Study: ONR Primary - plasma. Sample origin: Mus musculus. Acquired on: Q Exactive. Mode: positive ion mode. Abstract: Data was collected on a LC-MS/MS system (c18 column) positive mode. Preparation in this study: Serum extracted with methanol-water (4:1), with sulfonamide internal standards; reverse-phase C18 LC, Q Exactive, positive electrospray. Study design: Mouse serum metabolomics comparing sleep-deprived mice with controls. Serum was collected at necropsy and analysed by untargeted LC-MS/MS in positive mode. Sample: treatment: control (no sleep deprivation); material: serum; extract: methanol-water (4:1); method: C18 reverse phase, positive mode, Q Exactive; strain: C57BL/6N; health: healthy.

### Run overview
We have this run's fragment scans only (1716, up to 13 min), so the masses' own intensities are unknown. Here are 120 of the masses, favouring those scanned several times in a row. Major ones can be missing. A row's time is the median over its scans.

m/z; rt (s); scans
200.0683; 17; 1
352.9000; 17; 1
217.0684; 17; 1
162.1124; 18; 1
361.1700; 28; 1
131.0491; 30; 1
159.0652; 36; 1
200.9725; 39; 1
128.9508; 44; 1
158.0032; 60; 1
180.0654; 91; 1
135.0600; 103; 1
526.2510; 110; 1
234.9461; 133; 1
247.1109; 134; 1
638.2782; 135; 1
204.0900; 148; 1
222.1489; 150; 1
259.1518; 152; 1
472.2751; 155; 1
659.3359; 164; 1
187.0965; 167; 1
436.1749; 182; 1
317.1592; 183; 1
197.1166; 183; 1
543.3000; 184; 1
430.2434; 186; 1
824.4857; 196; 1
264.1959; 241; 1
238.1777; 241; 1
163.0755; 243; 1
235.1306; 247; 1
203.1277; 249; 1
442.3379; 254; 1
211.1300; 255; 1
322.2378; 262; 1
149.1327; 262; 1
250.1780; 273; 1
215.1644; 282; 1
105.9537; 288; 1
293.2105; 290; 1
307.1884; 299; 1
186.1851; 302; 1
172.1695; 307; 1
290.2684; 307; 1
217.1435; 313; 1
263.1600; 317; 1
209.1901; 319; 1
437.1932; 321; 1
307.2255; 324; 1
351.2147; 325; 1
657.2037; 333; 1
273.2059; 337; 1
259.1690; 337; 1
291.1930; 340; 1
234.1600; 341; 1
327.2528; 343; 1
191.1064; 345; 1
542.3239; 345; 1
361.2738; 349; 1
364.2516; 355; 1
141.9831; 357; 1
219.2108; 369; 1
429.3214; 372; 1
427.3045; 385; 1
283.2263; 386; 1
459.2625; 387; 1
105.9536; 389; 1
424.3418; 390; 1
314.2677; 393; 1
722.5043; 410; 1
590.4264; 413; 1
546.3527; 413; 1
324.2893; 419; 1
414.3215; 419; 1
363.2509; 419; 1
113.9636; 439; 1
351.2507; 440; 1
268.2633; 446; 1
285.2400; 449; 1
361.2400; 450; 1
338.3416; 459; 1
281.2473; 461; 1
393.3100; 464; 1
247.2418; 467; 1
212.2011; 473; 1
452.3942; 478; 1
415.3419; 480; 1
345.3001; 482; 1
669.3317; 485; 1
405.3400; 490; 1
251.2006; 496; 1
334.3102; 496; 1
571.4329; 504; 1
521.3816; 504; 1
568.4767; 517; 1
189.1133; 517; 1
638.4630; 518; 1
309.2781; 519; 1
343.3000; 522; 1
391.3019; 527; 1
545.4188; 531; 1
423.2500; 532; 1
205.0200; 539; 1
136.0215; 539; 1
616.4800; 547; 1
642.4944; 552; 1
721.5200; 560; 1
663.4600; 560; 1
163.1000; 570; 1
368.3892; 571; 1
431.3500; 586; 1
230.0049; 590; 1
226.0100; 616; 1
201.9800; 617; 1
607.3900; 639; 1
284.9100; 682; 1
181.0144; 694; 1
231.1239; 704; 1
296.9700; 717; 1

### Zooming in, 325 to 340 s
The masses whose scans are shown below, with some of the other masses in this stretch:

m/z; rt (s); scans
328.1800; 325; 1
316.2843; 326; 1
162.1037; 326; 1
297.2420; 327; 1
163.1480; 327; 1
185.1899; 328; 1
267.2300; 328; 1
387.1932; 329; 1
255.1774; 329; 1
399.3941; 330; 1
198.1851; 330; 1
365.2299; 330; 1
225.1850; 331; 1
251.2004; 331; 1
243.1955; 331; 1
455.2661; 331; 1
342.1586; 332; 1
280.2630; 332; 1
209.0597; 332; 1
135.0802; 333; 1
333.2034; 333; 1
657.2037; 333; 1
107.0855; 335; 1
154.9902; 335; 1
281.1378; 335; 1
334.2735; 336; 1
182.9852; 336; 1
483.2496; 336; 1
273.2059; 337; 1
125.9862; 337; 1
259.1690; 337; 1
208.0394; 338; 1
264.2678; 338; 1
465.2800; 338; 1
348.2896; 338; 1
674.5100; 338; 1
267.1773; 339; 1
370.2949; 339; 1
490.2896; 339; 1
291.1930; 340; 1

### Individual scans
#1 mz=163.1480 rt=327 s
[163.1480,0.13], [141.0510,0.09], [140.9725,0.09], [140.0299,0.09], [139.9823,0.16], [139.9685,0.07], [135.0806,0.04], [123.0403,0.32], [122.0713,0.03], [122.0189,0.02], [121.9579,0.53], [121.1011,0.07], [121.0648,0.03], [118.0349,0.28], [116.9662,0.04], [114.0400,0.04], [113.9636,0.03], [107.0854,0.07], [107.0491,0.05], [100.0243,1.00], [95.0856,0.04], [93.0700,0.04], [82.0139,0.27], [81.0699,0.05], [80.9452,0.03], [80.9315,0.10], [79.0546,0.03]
Tentative composition C12H19+. May be an in-source fragment. Much of the strong signal is not assigned to this ion.

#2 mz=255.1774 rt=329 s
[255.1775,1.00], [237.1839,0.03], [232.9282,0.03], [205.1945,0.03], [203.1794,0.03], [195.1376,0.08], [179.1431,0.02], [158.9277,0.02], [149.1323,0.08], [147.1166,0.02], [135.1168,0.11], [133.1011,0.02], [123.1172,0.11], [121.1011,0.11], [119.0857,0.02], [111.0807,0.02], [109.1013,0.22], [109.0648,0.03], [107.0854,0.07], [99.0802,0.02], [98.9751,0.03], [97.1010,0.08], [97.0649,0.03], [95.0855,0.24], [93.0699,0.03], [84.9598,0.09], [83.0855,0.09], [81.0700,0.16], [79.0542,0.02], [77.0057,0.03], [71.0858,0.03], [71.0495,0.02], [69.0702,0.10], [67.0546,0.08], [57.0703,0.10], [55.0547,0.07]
By mass alone: 149.1323 C11H17+, 135.1168 C10H15+, 123.1172 C9H15+, 121.1011 C9H13+, 111.0807 C7H11O+, 109.1013 C8H13+, 109.0648 C7H9O+, 107.0854 C8H11+, 97.1010 C7H13+, 97.0649 C6H9O+, 95.0855 C7H11+, 93.0699 C7H9+, 83.0855 C6H11+, 81.0700 C6H9+, 79.0542 C6H7+, 71.0858 C5H11+, 71.0495 C4H7O+, 69.0702 C5H9+, 67.0546 C5H7+, 57.0703 C4H9+, 55.0547 C4H7+. Formula candidates: C15H27OS+ 0.41.

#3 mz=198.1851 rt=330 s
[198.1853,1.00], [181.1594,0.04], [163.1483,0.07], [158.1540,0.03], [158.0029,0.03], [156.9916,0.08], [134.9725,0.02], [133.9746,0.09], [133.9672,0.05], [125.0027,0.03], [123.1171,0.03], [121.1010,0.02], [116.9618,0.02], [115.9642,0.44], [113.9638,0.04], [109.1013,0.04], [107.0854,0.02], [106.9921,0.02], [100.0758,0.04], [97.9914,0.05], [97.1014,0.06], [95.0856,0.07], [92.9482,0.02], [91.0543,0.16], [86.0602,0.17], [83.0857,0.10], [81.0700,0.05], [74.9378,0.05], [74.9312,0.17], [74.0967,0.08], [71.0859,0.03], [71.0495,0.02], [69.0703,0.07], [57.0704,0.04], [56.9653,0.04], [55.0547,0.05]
Composition C12H24NO+; not identified further. This scan alone may not settle the call.
Annotated peaks: 55.0547 C4H7+; 57.0704 C4H9+; 69.0703 C5H9+; 71.0495 C4H7O+; 71.0859 C5H11+; 74.0967 C4H12N+; 81.0700 C6H9+; 83.0857 C6H11+; 86.0602 C4H8NO+; 91.0543 C7H7+; 95.0856 C7H11+; 97.1014 C7H13+; 100.0758 C5H10NO+ (loss of C7H14); 107.0854 C8H11+; 109.1013 C8H13+ (loss of C4H11NO); 121.1010 C9H13+; 123.1171 C9H15+ (loss of C3H9NO); 158.1540 C9H20NO+ (loss of C3H4); 163.1483 C12H19+ (loss of H2O + NH3); 181.1594 C12H21O+ (loss of NH3); 198.1853 C12H24NO+ precursor

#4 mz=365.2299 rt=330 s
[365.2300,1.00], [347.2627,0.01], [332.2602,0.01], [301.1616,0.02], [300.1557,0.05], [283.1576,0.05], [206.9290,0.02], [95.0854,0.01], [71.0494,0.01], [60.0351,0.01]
Tentative composition C19H34NaO5+. This ion alone may not settle the call.

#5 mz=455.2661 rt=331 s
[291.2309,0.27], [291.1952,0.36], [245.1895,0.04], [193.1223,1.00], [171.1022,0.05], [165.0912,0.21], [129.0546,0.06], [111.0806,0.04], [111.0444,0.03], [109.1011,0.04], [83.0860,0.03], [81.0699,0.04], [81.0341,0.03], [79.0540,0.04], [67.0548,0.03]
By mass alone: 171.1022 C9H15O3+, 129.0546 C6H9O3+. Formula candidates: C25H35N4O4+ 0.10.

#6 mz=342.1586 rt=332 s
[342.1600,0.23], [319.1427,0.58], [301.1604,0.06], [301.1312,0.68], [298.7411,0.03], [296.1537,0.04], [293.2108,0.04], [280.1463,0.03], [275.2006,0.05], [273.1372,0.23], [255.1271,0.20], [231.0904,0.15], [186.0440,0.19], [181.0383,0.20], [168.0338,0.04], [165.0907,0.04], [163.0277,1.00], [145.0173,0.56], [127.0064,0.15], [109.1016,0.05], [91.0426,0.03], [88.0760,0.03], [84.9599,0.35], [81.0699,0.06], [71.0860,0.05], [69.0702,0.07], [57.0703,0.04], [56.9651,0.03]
Reads as metal adduct ion.

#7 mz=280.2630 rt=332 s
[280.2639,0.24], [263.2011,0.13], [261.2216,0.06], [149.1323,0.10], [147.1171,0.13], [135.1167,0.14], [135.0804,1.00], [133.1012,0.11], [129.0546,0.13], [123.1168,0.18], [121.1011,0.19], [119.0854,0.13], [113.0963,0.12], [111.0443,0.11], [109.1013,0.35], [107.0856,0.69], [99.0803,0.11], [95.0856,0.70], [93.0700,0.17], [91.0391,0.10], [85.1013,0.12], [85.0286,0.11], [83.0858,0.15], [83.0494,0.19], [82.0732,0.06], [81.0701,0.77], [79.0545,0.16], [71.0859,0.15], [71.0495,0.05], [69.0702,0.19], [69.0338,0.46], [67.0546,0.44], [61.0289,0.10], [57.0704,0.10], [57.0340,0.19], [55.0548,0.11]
Tentative composition C18H34NO+. This scan alone may not settle the call.
Annotated peaks: 55.0548 C4H7+; 57.0340 C3H5O+; 57.0704 C4H9+; 67.0546 C5H7+; 69.0338 C4H5O+; 69.0702 C5H9+; 71.0495 C4H7O+; 71.0859 C5H11+; 79.0545 C6H7+; 81.0701 C6H9+; 83.0494 C5H7O+; 83.0858 C6H11+; 85.1013 C6H13+; 93.0700 C7H9+; 95.0856 C7H11+; 99.0803 C6H11O+; 107.0856 C8H11+; 109.1013 C8H13+; 113.0963 C7H13O+; 119.0854 C9H11+; 121.1011 C9H13+; 123.1168 C9H15+; 133.1012 C10H13+; 135.0804 C9H11O+; 135.1167 C10H15+; 147.1171 C11H15+; 149.1323 C11H17+; 280.2639 C18H34NO+ precursor

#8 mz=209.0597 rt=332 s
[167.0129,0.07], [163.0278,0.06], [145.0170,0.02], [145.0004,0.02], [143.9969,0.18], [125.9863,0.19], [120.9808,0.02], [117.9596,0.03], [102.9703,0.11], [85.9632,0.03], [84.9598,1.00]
Likely calcium adduct ion: CaC8H13N2O2+.

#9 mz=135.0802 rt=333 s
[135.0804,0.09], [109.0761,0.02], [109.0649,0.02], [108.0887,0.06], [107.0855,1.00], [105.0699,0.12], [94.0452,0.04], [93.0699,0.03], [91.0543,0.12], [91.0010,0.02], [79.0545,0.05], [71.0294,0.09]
Likely formula C9H10O ([M+H]+, ion C9H11O+). Likely class: Benzene and substituted derivatives.
Annotated peaks: 79.0545 C6H7+ (loss of C3H4O); 91.0543 C7H7+ (loss of C2H4O); 105.0699 C8H9+ (loss of CH2O); 107.0855 C8H11+ (loss of CO); 135.0804 C9H11O+ precursor
Chance of each structure for C9H10O [M+H]+: 0.15 3,4-Dimethylbenzaldehyde, Cc1ccc(C=O)cc1C; 0.07 2,4-Dimethylbenzaldehyde, Cc1ccc(C=O)c(C)c1; 0.04 3,5-Dimethylbenzaldehyde, Cc1cc(C)cc(C=O)c1; 0.74 none of these

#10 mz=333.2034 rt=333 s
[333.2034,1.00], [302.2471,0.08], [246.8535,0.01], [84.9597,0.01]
Composition C18H30NaO4+; not identified further. This ion alone may not settle the call.

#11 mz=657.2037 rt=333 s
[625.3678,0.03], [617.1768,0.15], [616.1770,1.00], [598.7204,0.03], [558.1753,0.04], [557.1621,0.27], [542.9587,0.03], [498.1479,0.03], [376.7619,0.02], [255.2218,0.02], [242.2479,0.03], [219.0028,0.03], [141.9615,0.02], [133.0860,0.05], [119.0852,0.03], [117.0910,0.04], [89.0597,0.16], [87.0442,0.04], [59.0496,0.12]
By mass alone: 133.0860 C6H13O3+, 89.0597 C4H9O2+, 59.0496 C3H7O+.

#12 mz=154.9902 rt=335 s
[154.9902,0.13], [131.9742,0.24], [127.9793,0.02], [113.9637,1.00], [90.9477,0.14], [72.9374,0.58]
Reads as inorganic or metal-containing ion.

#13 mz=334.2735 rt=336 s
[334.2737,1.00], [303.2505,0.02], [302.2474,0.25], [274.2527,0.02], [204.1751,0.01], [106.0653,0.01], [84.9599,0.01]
Likely formula C21H35NO2 ([M+H]+, ion C21H36NO2+).
Annotated peaks: 274.2527 C19H32N+ (loss of C2H4O2); 302.2474 C20H32NO+ (loss of CH4O); 334.2737 C21H36NO2+ precursor

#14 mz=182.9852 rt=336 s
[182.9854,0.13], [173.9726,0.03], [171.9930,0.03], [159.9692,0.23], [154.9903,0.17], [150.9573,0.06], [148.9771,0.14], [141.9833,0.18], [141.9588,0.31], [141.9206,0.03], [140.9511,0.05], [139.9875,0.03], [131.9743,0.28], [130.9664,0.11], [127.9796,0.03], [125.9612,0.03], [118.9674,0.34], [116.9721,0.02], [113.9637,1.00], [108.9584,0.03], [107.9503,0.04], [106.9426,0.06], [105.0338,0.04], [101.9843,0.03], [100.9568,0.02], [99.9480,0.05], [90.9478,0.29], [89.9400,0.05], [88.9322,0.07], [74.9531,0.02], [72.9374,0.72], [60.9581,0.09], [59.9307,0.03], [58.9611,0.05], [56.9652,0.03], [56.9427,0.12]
Reads as inorganic or metal-containing ion.

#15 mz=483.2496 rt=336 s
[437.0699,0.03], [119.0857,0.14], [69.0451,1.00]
By mass alone: 119.0857 C9H11+, 69.0451 C3H5N2+. Formula candidates: C27H35N2O6+ 0.12.

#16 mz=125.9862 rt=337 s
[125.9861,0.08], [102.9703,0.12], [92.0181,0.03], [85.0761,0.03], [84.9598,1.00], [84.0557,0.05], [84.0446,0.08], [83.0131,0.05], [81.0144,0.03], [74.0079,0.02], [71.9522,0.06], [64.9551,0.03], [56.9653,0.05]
Likely calcium adduct ion: CaC3H4NO2+.

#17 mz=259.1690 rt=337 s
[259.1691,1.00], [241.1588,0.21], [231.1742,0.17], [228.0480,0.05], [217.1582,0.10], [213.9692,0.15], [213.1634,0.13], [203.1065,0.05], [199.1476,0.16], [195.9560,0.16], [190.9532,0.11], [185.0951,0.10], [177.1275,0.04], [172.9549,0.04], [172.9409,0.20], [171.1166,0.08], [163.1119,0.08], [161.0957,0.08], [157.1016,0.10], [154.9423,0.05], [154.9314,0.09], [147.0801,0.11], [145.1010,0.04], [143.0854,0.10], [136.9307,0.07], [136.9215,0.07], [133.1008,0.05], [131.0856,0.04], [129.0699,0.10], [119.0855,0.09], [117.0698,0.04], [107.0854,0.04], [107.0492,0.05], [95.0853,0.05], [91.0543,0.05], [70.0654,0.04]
Neutral losses: H2O to 241.1588, CO to 231.1742, CH2O2 to 213.1634, C2H4O2 to 199.1476. By mass alone: 171.1166 C13H15+, 163.1119 C11H15O+, 157.1016 C12H13+, 145.1010 C11H13+, 143.0854 C11H11+, 133.1008 C10H13+, 131.0856 C10H11+, 129.0699 C10H9+, 119.0855 C9H11+, 117.0698 C9H9+, 107.0854 C8H11+, 107.0492 C7H7O+, 95.0853 C7H11+, 91.0543 C7H7+, 70.0654 C4H8N+.

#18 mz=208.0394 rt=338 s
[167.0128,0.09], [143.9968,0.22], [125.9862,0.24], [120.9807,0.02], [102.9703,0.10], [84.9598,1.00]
Likely calcium adduct ion: CaC7H10N3O2+.

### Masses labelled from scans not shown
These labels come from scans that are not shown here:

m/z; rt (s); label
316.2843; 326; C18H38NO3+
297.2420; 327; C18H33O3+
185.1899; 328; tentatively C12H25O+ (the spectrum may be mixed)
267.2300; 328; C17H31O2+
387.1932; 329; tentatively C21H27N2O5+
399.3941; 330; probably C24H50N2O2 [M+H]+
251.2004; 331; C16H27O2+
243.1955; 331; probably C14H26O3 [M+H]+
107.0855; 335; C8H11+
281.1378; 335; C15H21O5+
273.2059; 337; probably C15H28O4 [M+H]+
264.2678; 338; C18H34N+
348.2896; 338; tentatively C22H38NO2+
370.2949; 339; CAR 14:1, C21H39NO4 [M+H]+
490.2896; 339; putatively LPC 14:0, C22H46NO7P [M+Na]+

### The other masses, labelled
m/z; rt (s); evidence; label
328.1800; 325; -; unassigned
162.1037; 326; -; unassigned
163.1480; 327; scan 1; tentatively C12H19+ (the spectrum may be mixed)
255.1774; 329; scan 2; unassigned
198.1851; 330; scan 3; probably C12H24NO+
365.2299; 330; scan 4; tentatively C19H34NaO5+
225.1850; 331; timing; probably [M+H-H2O]+ of the molecule that gives 243.1955 (C14H26O3)
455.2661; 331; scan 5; unassigned
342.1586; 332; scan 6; probably a metal adduct ion
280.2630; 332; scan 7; tentatively C18H34NO+
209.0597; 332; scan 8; probably a calcium adduct ion
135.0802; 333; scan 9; probably C9H10O [M+H]+
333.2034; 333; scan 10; probably C18H30NaO4+
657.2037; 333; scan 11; unassigned
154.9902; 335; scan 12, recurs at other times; probably an inorganic or metal-containing ion (perhaps background, or a peak's tail)
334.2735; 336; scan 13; probably C21H35NO2 [M+H]+
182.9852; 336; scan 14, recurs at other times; probably an inorganic or metal-containing ion (perhaps background, or a peak's tail)
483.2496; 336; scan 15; unassigned
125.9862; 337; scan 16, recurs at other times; probably a calcium adduct ion (perhaps background, or a peak's tail)
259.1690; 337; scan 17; unassigned
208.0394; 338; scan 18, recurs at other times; probably a calcium adduct ion (perhaps background, or a peak's tail)
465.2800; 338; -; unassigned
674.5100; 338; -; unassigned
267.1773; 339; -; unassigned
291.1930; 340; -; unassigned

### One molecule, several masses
- At 331 s, 2 masses probably come from one molecule, C14H26O3: 243.1955 [M+H]+ and 225.1850 [M+H-H2O]+.